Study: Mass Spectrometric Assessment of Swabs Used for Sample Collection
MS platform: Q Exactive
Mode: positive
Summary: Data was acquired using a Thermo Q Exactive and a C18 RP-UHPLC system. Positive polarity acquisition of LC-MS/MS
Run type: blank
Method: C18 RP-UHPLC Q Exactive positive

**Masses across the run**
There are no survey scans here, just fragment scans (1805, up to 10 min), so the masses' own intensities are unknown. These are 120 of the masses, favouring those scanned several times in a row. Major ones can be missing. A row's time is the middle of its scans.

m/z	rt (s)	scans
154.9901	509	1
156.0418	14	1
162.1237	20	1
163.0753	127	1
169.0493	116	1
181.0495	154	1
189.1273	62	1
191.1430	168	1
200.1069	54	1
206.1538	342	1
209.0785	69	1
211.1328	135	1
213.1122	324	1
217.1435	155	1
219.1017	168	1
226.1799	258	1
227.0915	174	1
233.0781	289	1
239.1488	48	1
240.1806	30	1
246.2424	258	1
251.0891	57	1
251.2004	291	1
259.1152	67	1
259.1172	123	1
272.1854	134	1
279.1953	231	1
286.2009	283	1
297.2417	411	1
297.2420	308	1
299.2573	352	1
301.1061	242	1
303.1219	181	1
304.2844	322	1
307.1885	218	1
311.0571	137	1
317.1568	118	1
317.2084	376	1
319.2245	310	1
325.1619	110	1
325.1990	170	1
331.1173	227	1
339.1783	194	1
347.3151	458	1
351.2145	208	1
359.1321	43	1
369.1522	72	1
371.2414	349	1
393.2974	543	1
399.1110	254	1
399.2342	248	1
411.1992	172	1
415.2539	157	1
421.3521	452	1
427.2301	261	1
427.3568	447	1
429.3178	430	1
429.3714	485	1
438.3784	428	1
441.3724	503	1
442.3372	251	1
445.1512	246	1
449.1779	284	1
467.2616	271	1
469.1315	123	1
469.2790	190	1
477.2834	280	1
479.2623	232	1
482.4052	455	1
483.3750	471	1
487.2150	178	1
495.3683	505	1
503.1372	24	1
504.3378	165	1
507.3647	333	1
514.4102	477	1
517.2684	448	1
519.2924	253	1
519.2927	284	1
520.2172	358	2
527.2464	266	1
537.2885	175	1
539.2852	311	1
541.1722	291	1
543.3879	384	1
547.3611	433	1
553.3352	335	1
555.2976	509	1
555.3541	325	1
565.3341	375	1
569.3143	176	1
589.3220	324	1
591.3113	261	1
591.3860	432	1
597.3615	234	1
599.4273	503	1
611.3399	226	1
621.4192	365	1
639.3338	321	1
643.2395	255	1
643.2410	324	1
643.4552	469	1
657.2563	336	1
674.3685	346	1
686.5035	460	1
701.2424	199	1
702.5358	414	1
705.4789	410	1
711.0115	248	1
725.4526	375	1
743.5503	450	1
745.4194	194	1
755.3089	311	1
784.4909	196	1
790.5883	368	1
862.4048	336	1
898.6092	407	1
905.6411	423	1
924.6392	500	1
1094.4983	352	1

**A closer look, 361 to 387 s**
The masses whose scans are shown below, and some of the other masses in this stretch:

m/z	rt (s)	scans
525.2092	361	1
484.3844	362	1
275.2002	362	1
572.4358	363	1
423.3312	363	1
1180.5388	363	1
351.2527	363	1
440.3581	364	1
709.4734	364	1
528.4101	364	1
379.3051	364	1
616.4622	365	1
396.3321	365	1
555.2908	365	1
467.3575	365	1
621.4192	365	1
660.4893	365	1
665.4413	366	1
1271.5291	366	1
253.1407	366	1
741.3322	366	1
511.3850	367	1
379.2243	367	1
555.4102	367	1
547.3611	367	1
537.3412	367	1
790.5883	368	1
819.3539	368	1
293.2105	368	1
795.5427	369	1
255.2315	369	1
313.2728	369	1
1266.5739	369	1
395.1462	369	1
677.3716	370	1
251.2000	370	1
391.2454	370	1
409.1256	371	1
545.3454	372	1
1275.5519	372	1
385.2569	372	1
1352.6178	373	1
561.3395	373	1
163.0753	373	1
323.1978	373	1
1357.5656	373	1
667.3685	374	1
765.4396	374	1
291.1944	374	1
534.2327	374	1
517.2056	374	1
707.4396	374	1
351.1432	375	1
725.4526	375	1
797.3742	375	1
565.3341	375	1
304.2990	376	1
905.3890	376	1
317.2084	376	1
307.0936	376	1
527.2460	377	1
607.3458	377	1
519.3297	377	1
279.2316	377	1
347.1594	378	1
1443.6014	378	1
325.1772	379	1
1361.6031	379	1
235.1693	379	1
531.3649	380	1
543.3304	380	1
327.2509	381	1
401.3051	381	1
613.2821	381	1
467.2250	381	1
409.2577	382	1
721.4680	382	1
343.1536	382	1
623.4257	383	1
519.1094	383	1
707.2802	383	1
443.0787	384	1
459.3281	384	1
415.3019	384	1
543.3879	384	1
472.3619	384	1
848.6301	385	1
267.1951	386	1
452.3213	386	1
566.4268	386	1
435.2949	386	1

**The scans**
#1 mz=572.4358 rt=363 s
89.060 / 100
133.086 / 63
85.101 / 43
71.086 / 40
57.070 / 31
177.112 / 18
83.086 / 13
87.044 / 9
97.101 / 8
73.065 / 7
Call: Assigned ions: 133.086 C6H13O3+, 89.060 C4H9O2+. Tentatively CCCCCCCCCCOCCOCCOCCOCCOCCOCCOCCOCCOCCO or a related isomer (C28H58O10, [M+NH4]+). Confidence 0.52.

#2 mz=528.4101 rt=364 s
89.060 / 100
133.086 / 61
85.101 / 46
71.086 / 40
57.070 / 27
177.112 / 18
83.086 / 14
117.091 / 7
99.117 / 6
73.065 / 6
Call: Assigned ions: 177.112 C8H17O4+, 133.086 C6H13O3+, 89.060 C4H9O2+, 85.101 C6H13+, 71.086 C5H11+, 57.070 C4H9+. [M+NH4]+ of C26H54O9; probably CCCCCCCCCCOCCOCCOCCOCCOCCOCCOCCOCCO or a near isomer. Confidence 0.70.

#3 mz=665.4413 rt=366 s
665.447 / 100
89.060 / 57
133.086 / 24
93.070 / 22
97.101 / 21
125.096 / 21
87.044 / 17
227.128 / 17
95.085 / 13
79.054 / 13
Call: Best ion formula, uncertain: C32H66NaO12+. Another ion of the same compound would help confirm this. Confidence 0.63.

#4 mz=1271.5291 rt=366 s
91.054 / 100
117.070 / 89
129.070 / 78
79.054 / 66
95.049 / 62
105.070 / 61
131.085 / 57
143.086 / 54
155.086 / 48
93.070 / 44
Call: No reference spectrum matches. Formula: undetermined. Fragments with one fitting formula: 129.070 C10H9+, 117.070 C9H9+, 95.049 C6H7O+, 91.054 C7H7+, 79.054 C6H7+.

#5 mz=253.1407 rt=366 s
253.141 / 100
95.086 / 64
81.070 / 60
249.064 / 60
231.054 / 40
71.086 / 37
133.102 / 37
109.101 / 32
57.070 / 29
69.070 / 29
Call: Best ion formula, uncertain: C12H22NaO4+. A better scan would help confirm this. Confidence 0.76.

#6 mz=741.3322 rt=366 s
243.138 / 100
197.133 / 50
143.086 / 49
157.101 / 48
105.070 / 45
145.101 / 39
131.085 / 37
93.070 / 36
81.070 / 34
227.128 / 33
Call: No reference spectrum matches. Candidate ion formulas, none certain: C36H53O16+ 0.80. If right, neutral C36H52O16, [M+H]+. If C36H53O16+: fragment formulas: 243.138 C16H19O2+, 197.133 C15H17+, 157.101 C12H13+, 143.086 C11H11+.

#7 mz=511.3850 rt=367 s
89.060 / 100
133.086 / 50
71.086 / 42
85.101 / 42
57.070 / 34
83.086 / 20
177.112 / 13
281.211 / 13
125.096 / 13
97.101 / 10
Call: Comes out with scan 2, and together they fit one molecule, C26H54O9, as [M+NH4]+ there and [M+H]+ here. The ion is then C26H55O9+.
Candidates for C26H54O9 [M+H]+, with the chance of each:
CCCCCCCCCCOCCOCCOCCOCCOCCOCCOCCOCCO, p=43%
other, p=57%

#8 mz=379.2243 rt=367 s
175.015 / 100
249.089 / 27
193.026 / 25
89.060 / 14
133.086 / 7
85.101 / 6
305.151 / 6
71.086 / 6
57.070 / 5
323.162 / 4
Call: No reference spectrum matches. Candidate ion formulas, none certain: C18H36O6P+ 0.68; C23H32NaO3+ 0.09. If right, neutral C18H35O6P, [M+H]+. If C18H36O6P+: fragments: 249.089 C10H18O5P+, 193.026 C6H10O5P+, 175.015 C6H8O4P+.

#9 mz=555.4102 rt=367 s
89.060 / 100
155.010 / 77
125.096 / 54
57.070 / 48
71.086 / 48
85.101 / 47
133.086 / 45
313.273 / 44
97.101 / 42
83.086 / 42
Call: Elutes with scan 1, and together they fit one molecule, C28H58O10, as [M+NH4]+ there and [M+H]+ here. Without that clue: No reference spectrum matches. Formula: undetermined. Fragments with one fitting formula: 133.086 C6H13O3+, 89.060 C4H9O2+, 85.101 C6H13+, 71.086 C5H11+, 57.070 C4H9+.

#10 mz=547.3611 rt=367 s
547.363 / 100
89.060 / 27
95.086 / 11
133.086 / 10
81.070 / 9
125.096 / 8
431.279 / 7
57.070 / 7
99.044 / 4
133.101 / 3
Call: Ion C30H52NaO7+, likely [M+Na]+ of C30H52O7; structure open. A better scan would help confirm this. Confidence 0.73.

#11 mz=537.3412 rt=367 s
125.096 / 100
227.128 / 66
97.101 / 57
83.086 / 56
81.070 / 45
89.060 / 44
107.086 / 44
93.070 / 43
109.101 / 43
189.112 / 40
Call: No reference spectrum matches. Candidate ion formulas, none certain: C30H49O8+ 0.84. If C30H49O8+: fragments: 227.128 C12H19O4+, 107.086 C8H11+, 97.101 C7H13+, 93.070 C7H9+, 83.086 C6H11+, 81.070 C6H9+.

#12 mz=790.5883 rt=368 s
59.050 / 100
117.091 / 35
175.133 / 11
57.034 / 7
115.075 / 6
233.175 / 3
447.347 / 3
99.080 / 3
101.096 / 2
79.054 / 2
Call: Assigned product ions: 117.091 C6H13O2+, 59.050 C3H7O+. Likely CC(O)COC(C)COC(C)COC(C)COC(C)COC(C)COC(C)COC(C)COC(C)COC(C)COC(C)COC(C)COC(C)CO (C39H80O14, [M+NH4]+). Confidence 0.77. Class: Organooxygen compounds.
Candidates for C39H80O14 [M+NH4]+, with the chance of each:
CC(O)COC(C)COC(C)COC(C)COC(C)COC(C)COC(C)COC(C)COC(C)COC(C)COC(C)COC(C)COC(C)CO, p=77%
other, p=23%

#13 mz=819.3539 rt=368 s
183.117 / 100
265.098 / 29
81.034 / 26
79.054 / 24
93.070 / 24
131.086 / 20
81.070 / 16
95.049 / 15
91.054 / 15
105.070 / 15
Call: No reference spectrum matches. Formula: undetermined. Fragments with one fitting formula: 131.086 C10H11+, 93.070 C7H9+, 81.070 C6H9+, 81.034 C5H5O+, 79.054 C6H7+.

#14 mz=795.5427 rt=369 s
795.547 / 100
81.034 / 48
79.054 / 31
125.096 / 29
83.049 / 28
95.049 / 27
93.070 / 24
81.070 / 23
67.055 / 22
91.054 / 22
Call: Comes out with scan 12, and together they fit one molecule, C39H80O14, as [M+NH4]+ there and [M+Na]+ here. [M+Na]+ of C39H80O14; best candidate, uncertain: CC(O)COC(C)COC(C)COC(C)COC(C)COC(C)COC(C)COC(C)COC(C)COC(C)COC(C)COC(C)COC(C)CO. Another ion of the same compound would help confirm this. Confidence 0.59.

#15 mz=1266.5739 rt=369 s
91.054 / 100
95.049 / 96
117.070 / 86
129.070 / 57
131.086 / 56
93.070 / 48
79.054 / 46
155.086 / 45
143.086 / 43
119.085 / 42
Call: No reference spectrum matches. Formula: undetermined. Fragments with one fitting formula: 131.086 C10H11+, 129.070 C10H9+, 117.070 C9H9+, 95.049 C6H7O+, 91.054 C7H7+.

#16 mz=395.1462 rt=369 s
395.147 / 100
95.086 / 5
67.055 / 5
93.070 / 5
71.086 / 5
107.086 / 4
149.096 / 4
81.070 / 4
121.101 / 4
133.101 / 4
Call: Assigned ions: 149.096 C10H13O+, 107.086 C8H11+, 95.086 C7H11+, 93.070 C7H9+, 71.086 C5H11+, 67.055 C5H7+. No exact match. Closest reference: Gibberellin A4&A7, C=C1CC23CC1CCC2C12C=CC(O)C(C)(C(=O)O1)C2C3C(=O)O ([M+Na]+ 353.1359), shifted by +42.0106 (+C2H2O). Ion C21H24NaO6+, neutral C21H24O6. Treat the relationship as a lead only.

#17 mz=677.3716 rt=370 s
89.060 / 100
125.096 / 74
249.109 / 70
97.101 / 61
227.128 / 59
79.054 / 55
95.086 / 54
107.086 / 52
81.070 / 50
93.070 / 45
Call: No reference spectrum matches. Candidate ion formulas, none certain: C31H58NaO14+ 0.24. Fragments with one fitting formula: 107.086 C8H11+, 97.101 C7H13+, 95.086 C7H11+, 89.060 C4H9O2+, 79.054 C6H7+.

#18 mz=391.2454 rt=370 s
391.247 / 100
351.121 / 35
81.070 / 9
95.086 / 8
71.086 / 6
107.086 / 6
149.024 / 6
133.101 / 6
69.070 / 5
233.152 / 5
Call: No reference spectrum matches. Formula: undetermined. Fragments with one fitting formula: 133.101 C10H13+, 107.086 C8H11+, 95.086 C7H11+, 81.070 C6H9+, 71.086 C5H11+.

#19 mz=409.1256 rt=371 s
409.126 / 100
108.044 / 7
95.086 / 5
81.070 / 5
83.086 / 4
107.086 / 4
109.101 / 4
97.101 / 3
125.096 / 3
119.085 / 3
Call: Best ion formula, uncertain: C21H22NaO7+. Confidence 0.56.

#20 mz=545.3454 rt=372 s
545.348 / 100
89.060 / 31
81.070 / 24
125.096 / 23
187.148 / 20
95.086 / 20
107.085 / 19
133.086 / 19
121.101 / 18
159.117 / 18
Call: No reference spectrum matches. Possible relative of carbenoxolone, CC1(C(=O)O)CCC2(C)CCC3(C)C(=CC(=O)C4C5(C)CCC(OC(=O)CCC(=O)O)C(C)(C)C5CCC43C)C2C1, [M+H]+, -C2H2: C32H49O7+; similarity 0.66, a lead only. Candidate ion formulas, none certain: C32H49O7+ 0.52. If C32H49O7+: peaks explained: 187.148 C14H19+, 95.086 C7H11+, 81.070 C6H9+.

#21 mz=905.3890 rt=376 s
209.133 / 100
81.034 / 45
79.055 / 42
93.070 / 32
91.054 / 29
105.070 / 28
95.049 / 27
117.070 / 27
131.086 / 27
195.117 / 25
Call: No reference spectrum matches. Formula: undetermined. Fragments with one fitting formula: 105.070 C8H9+, 93.070 C7H9+, 91.054 C7H7+, 81.034 C5H5O+, 79.055 C6H7+.

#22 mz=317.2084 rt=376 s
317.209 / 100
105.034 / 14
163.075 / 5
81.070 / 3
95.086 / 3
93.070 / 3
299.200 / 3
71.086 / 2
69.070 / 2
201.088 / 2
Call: Peaks explained: 163.075 C10H11O2+, 105.034 C7H5O+, 81.070 C6H9+. Best ion formula, uncertain: C18H30NaO3+. Confidence 0.60.

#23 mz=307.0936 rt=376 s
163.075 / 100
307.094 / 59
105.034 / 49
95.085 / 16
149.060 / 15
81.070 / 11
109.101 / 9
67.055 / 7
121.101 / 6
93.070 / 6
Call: Assigned product ions: 163.075 C10H11O2+, 149.060 C9H9O2+, 105.034 C7H5O+, 95.085 C7H11+. Ion C17H16NaO4+, likely [M+Na]+ of C17H16O4; structure open. Confidence 0.90.
Candidates for C17H16O4 [M+Na]+, with the chance of each:
CC(COC(=O)c1ccccc1)OC(=O)c1ccccc1, p=47%
3-benzoyloxypropyl benzoate, O=C(OCCCOC(=O)c1ccccc1)c1ccccc1, p=14%
other, p=39%

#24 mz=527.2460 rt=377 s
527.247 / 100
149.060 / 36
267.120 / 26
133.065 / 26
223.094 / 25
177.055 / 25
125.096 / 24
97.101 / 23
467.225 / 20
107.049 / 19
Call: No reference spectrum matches. Candidate ion formulas, none certain: C24H40NaO11+ 0.31. Neutral losses: C2H4O2 to 467.225. Fragments with one fitting formula: 107.049 C7H7O+, 97.101 C7H13+.

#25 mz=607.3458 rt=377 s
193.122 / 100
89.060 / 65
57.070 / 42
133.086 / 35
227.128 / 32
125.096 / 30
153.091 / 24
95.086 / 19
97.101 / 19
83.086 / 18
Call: Best ion formula, uncertain: C29H47N6O8+. The call may need more than this one scan. Confidence 0.65.

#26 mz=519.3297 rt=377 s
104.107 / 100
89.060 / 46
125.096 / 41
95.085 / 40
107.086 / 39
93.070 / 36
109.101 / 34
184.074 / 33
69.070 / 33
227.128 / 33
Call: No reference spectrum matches. Formula: undetermined. Fragments with one fitting formula: 107.086 C8H11+, 104.107 C5H14NO+, 95.085 C7H11+, 93.070 C7H9+, 89.060 C4H9O2+.

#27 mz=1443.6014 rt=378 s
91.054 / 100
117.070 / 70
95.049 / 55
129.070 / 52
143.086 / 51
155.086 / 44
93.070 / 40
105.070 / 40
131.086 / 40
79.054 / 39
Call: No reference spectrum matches. Formula: undetermined. Fragments with one fitting formula: 143.086 C11H11+, 129.070 C10H9+, 117.070 C9H9+, 95.049 C6H7O+, 91.054 C7H7+.

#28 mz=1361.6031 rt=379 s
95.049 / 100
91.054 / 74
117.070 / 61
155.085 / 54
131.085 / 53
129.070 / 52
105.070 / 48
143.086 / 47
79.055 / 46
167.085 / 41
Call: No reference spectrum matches. Formula: undetermined. Fragments with one fitting formula: 155.085 C12H11+, 131.085 C10H11+, 117.070 C9H9+, 95.049 C6H7O+, 91.054 C7H7+.

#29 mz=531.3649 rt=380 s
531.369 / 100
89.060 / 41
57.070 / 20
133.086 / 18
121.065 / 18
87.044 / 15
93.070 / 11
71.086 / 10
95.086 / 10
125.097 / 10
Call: Fragments: 121.065 C8H9O+, 87.044 C4H7O2+, 57.070 C4H9+. Best ion formula, uncertain: C30H52NaO6+. Confidence 0.68.

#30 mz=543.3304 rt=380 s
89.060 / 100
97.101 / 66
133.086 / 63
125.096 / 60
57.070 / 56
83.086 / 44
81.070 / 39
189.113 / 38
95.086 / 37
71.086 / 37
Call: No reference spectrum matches. Candidate ion formulas, none certain: C32H47O7+ 0.81. If right, neutral C32H46O7, [M+H]+. Fragments with one fitting formula: 133.086 C6H13O3+, 97.101 C7H13+, 89.060 C4H9O2+, 83.086 C6H11+, 57.070 C4H9+.

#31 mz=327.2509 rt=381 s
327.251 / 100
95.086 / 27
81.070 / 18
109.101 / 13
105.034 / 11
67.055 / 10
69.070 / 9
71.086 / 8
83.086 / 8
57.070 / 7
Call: [M+H]+ of C19H34O4. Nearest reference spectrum Nephromopsic acid, O=C(O)C1C(CCCCCCCCCCCCC)OC(=O)C1C; the fit is partial, so an isomer is as likely. Ambiguous: Avocadyne Acetate fits too.

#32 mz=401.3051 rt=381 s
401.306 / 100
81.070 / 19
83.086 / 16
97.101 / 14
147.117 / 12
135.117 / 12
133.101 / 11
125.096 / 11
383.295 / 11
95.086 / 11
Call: Fragment formulas: 147.117 C11H15+, 135.117 C10H15+, 133.101 C10H13+, 97.101 C7H13+, 83.086 C6H11+, 81.070 C6H9+. Best ion formula, uncertain: C26H41O3+. Confidence 0.88.
Candidates for C26H40O3 [M+H]+, with the chance of each:
Inecalcitol, CC(CC#CC(C)(C)O)C1CCC2C(=CC=C3CC(O)CC(O)C3)CCCC21C, p=21%
CCC(=O)CCC(C)C1CCC2C3C(=O)C=C4CC(O)CCC4(C)C3CCC12C (in silico), p=5%
CC(=O)C(C)CC(C)C1CCC2C3C(=O)CC4CC(=O)CCC4(C)C3CCC12C, p=5%
CC=C1C(=O)C2C(CCC3(C)C(C(C)CCC=O)CCC23)C2(C)CCC(O)CC12, p=4%
other, p=65%

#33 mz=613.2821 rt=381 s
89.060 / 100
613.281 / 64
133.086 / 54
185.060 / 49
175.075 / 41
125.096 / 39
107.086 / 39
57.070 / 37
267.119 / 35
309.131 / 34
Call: Best ion formula, uncertain: C26H49N2O10S2+. The call may need more than this one scan. Confidence 0.56.

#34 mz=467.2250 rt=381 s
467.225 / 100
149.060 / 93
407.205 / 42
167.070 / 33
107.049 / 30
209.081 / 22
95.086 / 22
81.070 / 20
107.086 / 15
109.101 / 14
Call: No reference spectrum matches. Candidate ion formulas, none certain: C24H35O9+ 0.24. Neutral losses: C2H4O2 to 407.205. Fragments with one fitting formula: 109.101 C8H13+, 107.086 C8H11+, 107.049 C7H7O+, 95.086 C7H11+, 81.070 C6H9+.

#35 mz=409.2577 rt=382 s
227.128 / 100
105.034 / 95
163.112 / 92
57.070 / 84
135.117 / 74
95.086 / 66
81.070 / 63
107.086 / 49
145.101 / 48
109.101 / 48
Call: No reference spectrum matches. Candidate ion formulas, none certain: C23H37O6+ 0.77. Fragments with one fitting formula: 163.112 C11H15O+, 135.117 C10H15+, 95.086 C7H11+, 81.070 C6H9+, 57.070 C4H9+.

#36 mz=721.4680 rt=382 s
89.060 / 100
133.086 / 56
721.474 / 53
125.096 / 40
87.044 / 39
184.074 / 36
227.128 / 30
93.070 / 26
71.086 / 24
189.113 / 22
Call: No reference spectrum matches. Formula: undetermined. Fragments with one fitting formula: 133.086 C6H13O3+, 93.070 C7H9+, 89.060 C4H9O2+, 87.044 C4H7O2+, 71.086 C5H11+.

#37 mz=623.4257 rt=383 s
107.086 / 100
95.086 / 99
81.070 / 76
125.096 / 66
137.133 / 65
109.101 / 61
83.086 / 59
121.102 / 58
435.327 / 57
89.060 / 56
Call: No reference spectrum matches. Candidate ion formulas, none certain: C34H59N2O8+ 0.36. Fragments with one fitting formula: 137.133 C10H17+, 109.101 C8H13+, 107.086 C8H11+, 95.086 C7H11+, 81.070 C6H9+.

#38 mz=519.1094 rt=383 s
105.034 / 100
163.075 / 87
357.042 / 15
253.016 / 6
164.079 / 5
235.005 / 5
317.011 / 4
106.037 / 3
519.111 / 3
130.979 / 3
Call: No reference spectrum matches. Candidate ion formulas, none certain: C20H27N2O10S2+ 0.32.

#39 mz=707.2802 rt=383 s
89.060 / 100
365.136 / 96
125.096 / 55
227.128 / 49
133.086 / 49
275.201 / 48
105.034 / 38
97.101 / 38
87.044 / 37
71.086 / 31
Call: Best ion formula, uncertain: C40H44NaO10+. Another ion of the same compound would help confirm this. Confidence 0.51.

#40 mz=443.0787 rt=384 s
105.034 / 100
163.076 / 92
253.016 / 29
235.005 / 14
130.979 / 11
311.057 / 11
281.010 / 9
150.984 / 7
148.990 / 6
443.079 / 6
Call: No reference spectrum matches. Formula: undetermined.

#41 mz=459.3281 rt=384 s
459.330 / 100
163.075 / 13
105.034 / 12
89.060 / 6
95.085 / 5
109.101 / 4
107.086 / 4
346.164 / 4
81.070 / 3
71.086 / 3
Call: Ion C23H48NaO7+, likely [M+Na]+ of C23H48O7; structure open. Confidence 0.82. Class: Organooxygen compounds. Another ion of the same compound would help confirm this.

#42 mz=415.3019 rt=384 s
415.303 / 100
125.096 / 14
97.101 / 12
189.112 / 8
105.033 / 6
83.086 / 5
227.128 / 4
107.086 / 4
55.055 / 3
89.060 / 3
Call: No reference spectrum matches. Formula: undetermined. Fragments with one fitting formula: 107.086 C8H11+, 97.101 C7H13+, 89.060 C4H9O2+, 83.086 C6H11+, 55.055 C4H7+.

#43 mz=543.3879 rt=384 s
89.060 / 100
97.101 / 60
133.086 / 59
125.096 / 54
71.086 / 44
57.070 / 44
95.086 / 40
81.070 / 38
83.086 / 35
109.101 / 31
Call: Fragment formulas: 97.101 C7H13+, 95.086 C7H11+, 83.086 C6H11+, 81.070 C6H9+, 71.086 C5H11+, 57.070 C4H9+. Ion C30H55O8+, likely [M+H]+ of C30H54O8; structure open. Confidence 0.94.

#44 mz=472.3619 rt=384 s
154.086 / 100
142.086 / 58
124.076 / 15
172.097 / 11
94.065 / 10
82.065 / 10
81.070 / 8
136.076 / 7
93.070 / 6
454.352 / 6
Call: Fragment formulas: 154.086 C8H12NO2+, 142.086 C7H12NO2+, 124.076 C7H10NO+. Tentatively the lipid Cer 26:2;O5 (C26H49NO6, [M+H]+). Confidence 0.57.

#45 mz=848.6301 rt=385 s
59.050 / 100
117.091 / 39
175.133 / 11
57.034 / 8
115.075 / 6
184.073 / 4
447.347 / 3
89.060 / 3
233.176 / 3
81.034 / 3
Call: Peaks explained: 175.133 C9H19O3+, 117.091 C6H13O2+, 59.050 C3H7O+. Likely CC(O)COC(C)COC(C)COC(C)COC(C)COC(C)COC(C)COC(C)COC(C)COC(C)COC(C)COC(C)COC(C)COC(C)CO (C42H86O15, [M+NH4]+). Confidence 0.78. Class: Organooxygen compounds.
Candidates for C42H86O15 [M+NH4]+, with the chance of each:
CC(O)COC(C)COC(C)COC(C)COC(C)COC(C)COC(C)COC(C)COC(C)COC(C)COC(C)COC(C)COC(C)COC(C)CO, p=78%
other, p=22%

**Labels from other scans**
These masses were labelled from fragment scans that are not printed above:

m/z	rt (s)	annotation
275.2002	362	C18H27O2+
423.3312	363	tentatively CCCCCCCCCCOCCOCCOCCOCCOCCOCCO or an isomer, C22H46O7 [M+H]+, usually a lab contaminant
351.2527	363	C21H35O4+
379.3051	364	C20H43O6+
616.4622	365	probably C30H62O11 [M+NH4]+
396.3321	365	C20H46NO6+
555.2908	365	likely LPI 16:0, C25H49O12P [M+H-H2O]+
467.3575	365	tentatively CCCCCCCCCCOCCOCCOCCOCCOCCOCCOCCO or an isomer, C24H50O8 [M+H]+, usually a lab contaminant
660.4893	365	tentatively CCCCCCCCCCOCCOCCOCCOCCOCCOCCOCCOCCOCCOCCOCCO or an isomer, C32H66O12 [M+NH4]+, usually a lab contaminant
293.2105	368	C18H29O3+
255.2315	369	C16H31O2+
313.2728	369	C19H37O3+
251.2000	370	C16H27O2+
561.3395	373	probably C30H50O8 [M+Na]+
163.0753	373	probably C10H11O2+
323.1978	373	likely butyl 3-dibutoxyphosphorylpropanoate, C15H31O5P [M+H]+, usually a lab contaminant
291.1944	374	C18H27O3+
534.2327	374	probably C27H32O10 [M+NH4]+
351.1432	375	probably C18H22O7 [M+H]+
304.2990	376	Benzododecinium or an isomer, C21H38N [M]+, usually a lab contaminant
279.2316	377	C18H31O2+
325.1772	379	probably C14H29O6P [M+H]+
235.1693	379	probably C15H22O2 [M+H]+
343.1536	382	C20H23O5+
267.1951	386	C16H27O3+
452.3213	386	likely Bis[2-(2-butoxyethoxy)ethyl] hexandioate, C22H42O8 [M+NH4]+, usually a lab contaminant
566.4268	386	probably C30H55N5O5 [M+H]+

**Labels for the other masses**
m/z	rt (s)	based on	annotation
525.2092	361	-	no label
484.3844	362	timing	probably [M+NH4]+ of the molecule that gives 467.3575 (tentatively CCCCCCCCCCOCCOCCOCCOCCOCCOCCOCCO or an isomer), usually a lab contaminant
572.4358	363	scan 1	tentatively CCCCCCCCCCOCCOCCOCCOCCOCCOCCOCCOCCOCCO or an isomer, C28H58O10 [M+NH4]+, usually a lab contaminant
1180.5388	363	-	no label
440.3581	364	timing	probably [M+NH4]+ of the molecule that gives 423.3312 (tentatively CCCCCCCCCCOCCOCCOCCOCCOCCOCCO or an isomer), usually a lab contaminant
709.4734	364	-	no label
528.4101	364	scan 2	likely CCCCCCCCCCOCCOCCOCCOCCOCCOCCOCCOCCO or an isomer, C26H54O9 [M+NH4]+, usually a lab contaminant
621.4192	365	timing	probably [M+Na]+ of the molecule that gives 616.4622 (C30H62O11)
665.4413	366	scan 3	tentatively C32H66NaO12+
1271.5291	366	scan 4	no label
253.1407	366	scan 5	tentatively C12H22NaO4+
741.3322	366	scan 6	no label
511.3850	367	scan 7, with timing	probably [M+H]+ of the molecule that gives 528.4101 (likely CCCCCCCCCCOCCOCCOCCOCCOCCOCCOCCOCCO or an isomer), usually a lab contaminant
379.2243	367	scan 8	no label
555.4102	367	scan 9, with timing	probably [M+H]+ of the molecule that gives 572.4358 (tentatively CCCCCCCCCCOCCOCCOCCOCCOCCOCCOCCOCCOCCO or an isomer), usually a lab contaminant
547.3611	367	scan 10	probably C30H52O7 [M+Na]+
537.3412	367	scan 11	no label
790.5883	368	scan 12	likely CC(O)COC(C)COC(C)COC(C)COC(C)COC(C)COC(C)COC(C)COC(C)COC(C)COC(C)COC(C)COC(C)CO, C39H80O14 [M+NH4]+, usually a lab contaminant
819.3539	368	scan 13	no label
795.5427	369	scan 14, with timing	probably [M+Na]+ of the molecule that gives 790.5883 (C39H80O14), usually a lab contaminant
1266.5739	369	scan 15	no label
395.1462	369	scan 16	probably C21H24O6 [M+Na]+
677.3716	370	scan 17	no label
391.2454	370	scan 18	no label
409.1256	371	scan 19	tentatively C21H22NaO7+
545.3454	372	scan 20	no label
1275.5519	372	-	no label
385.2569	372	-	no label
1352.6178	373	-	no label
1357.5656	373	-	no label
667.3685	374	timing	probably [2M+Na]+ of the molecule that gives 323.1978 (likely butyl 3-dibutoxyphosphorylpropanoate), usually a lab contaminant
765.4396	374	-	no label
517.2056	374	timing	probably [M+H]+ of the molecule that gives 534.2327 (C27H32O10)
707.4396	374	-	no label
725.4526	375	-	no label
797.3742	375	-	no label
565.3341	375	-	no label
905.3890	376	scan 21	no label
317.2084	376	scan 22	tentatively C18H30NaO3+
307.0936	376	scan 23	probably C17H16O4 [M+Na]+
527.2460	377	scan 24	no label
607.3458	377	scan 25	tentatively C29H47N6O8+
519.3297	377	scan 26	no label
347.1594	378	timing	probably [M+Na]+ of the molecule that gives 325.1772 (C14H29O6P)
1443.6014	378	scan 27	no label
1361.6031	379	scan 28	no label
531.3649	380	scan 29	tentatively C30H52NaO6+
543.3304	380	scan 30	no label
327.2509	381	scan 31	tentatively Nephromopsic acid or an isomer, C19H34O4 [M+H]+
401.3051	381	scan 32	tentatively C26H41O3+
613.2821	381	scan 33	tentatively C26H49N2O10S2+
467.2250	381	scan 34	no label
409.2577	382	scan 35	no label
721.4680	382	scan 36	no label
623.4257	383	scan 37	no label
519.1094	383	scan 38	no label
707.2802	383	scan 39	tentatively C40H44NaO10+
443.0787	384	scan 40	no label
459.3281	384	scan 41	probably C23H48O7 [M+Na]+
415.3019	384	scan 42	no label
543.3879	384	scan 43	probably C30H54O8 [M+H]+
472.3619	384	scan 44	tentatively Cer 26:2;O5, C26H49NO6 [M+H]+
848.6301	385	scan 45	likely CC(O)COC(C)COC(C)COC(C)COC(C)COC(C)COC(C)COC(C)COC(C)COC(C)COC(C)COC(C)COC(C)COC(C)CO, C42H86O15 [M+NH4]+, usually a lab contaminant
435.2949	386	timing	probably [M+H]+ of the molecule that gives 452.3213 (likely Bis[2-(2-butoxyethoxy)ethyl] hexandioate), usually a lab contaminant

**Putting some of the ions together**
- At 363 s, 2 masses probably come from one molecule, tentatively CCCCCCCCCCOCCOCCOCCOCCOCCOCCOCCOCCOCCO or an isomer (C28H58O10), usually a lab contaminant: 572.4358 [M+NH4]+ and 555.4102 [M+H]+.
- At 363 s, 2 masses probably come from one molecule, tentatively CCCCCCCCCCOCCOCCOCCOCCOCCOCCO or an isomer (C22H46O7), usually a lab contaminant: 423.3312 [M+H]+ and 440.3581 [M+NH4]+.
- At 364 s, 2 masses probably come from one molecule, likely CCCCCCCCCCOCCOCCOCCOCCOCCOCCOCCOCCO or an isomer (C26H54O9), usually a lab contaminant: 528.4101 [M+NH4]+ and 511.3850 [M+H]+.
- At 365 s, 2 masses probably come from one molecule, C30H62O11: 616.4622 [M+NH4]+ and 621.4192 [M+Na]+.
- At 365 s, 2 masses probably come from one molecule, tentatively CCCCCCCCCCOCCOCCOCCOCCOCCOCCOCCO or an isomer (C24H50O8), usually a lab contaminant: 467.3575 [M+H]+ and 484.3844 [M+NH4]+.
- At 368 s, 2 masses probably come from one molecule, likely CC(O)COC(C)COC(C)COC(C)COC(C)COC(C)COC(C)COC(C)COC(C)COC(C)COC(C)COC(C)COC(C)CO (C39H80O14), usually a lab contaminant: 790.5883 [M+NH4]+ and 795.5427 [M+Na]+.
- At 373 s, 2 masses probably come from one molecule, likely butyl 3-dibutoxyphosphorylpropanoate (C15H31O5P), usually a lab contaminant: 323.1978 [M+H]+ and 667.3685 [2M+Na]+.
- At 374 s, 2 masses probably come from one molecule, C27H32O10: 534.2327 [M+NH4]+ and 517.2056 [M+H]+.
- At 379 s, 2 masses probably come from one molecule, C14H29O6P: 325.1772 [M+H]+ and 347.1594 [M+Na]+.
- At 386 s, 2 masses probably come from one molecule, likely Bis[2-(2-butoxyethoxy)ethyl] hexandioate (C22H42O8), usually a lab contaminant: 452.3213 [M+NH4]+ and 435.2949 [M+H]+.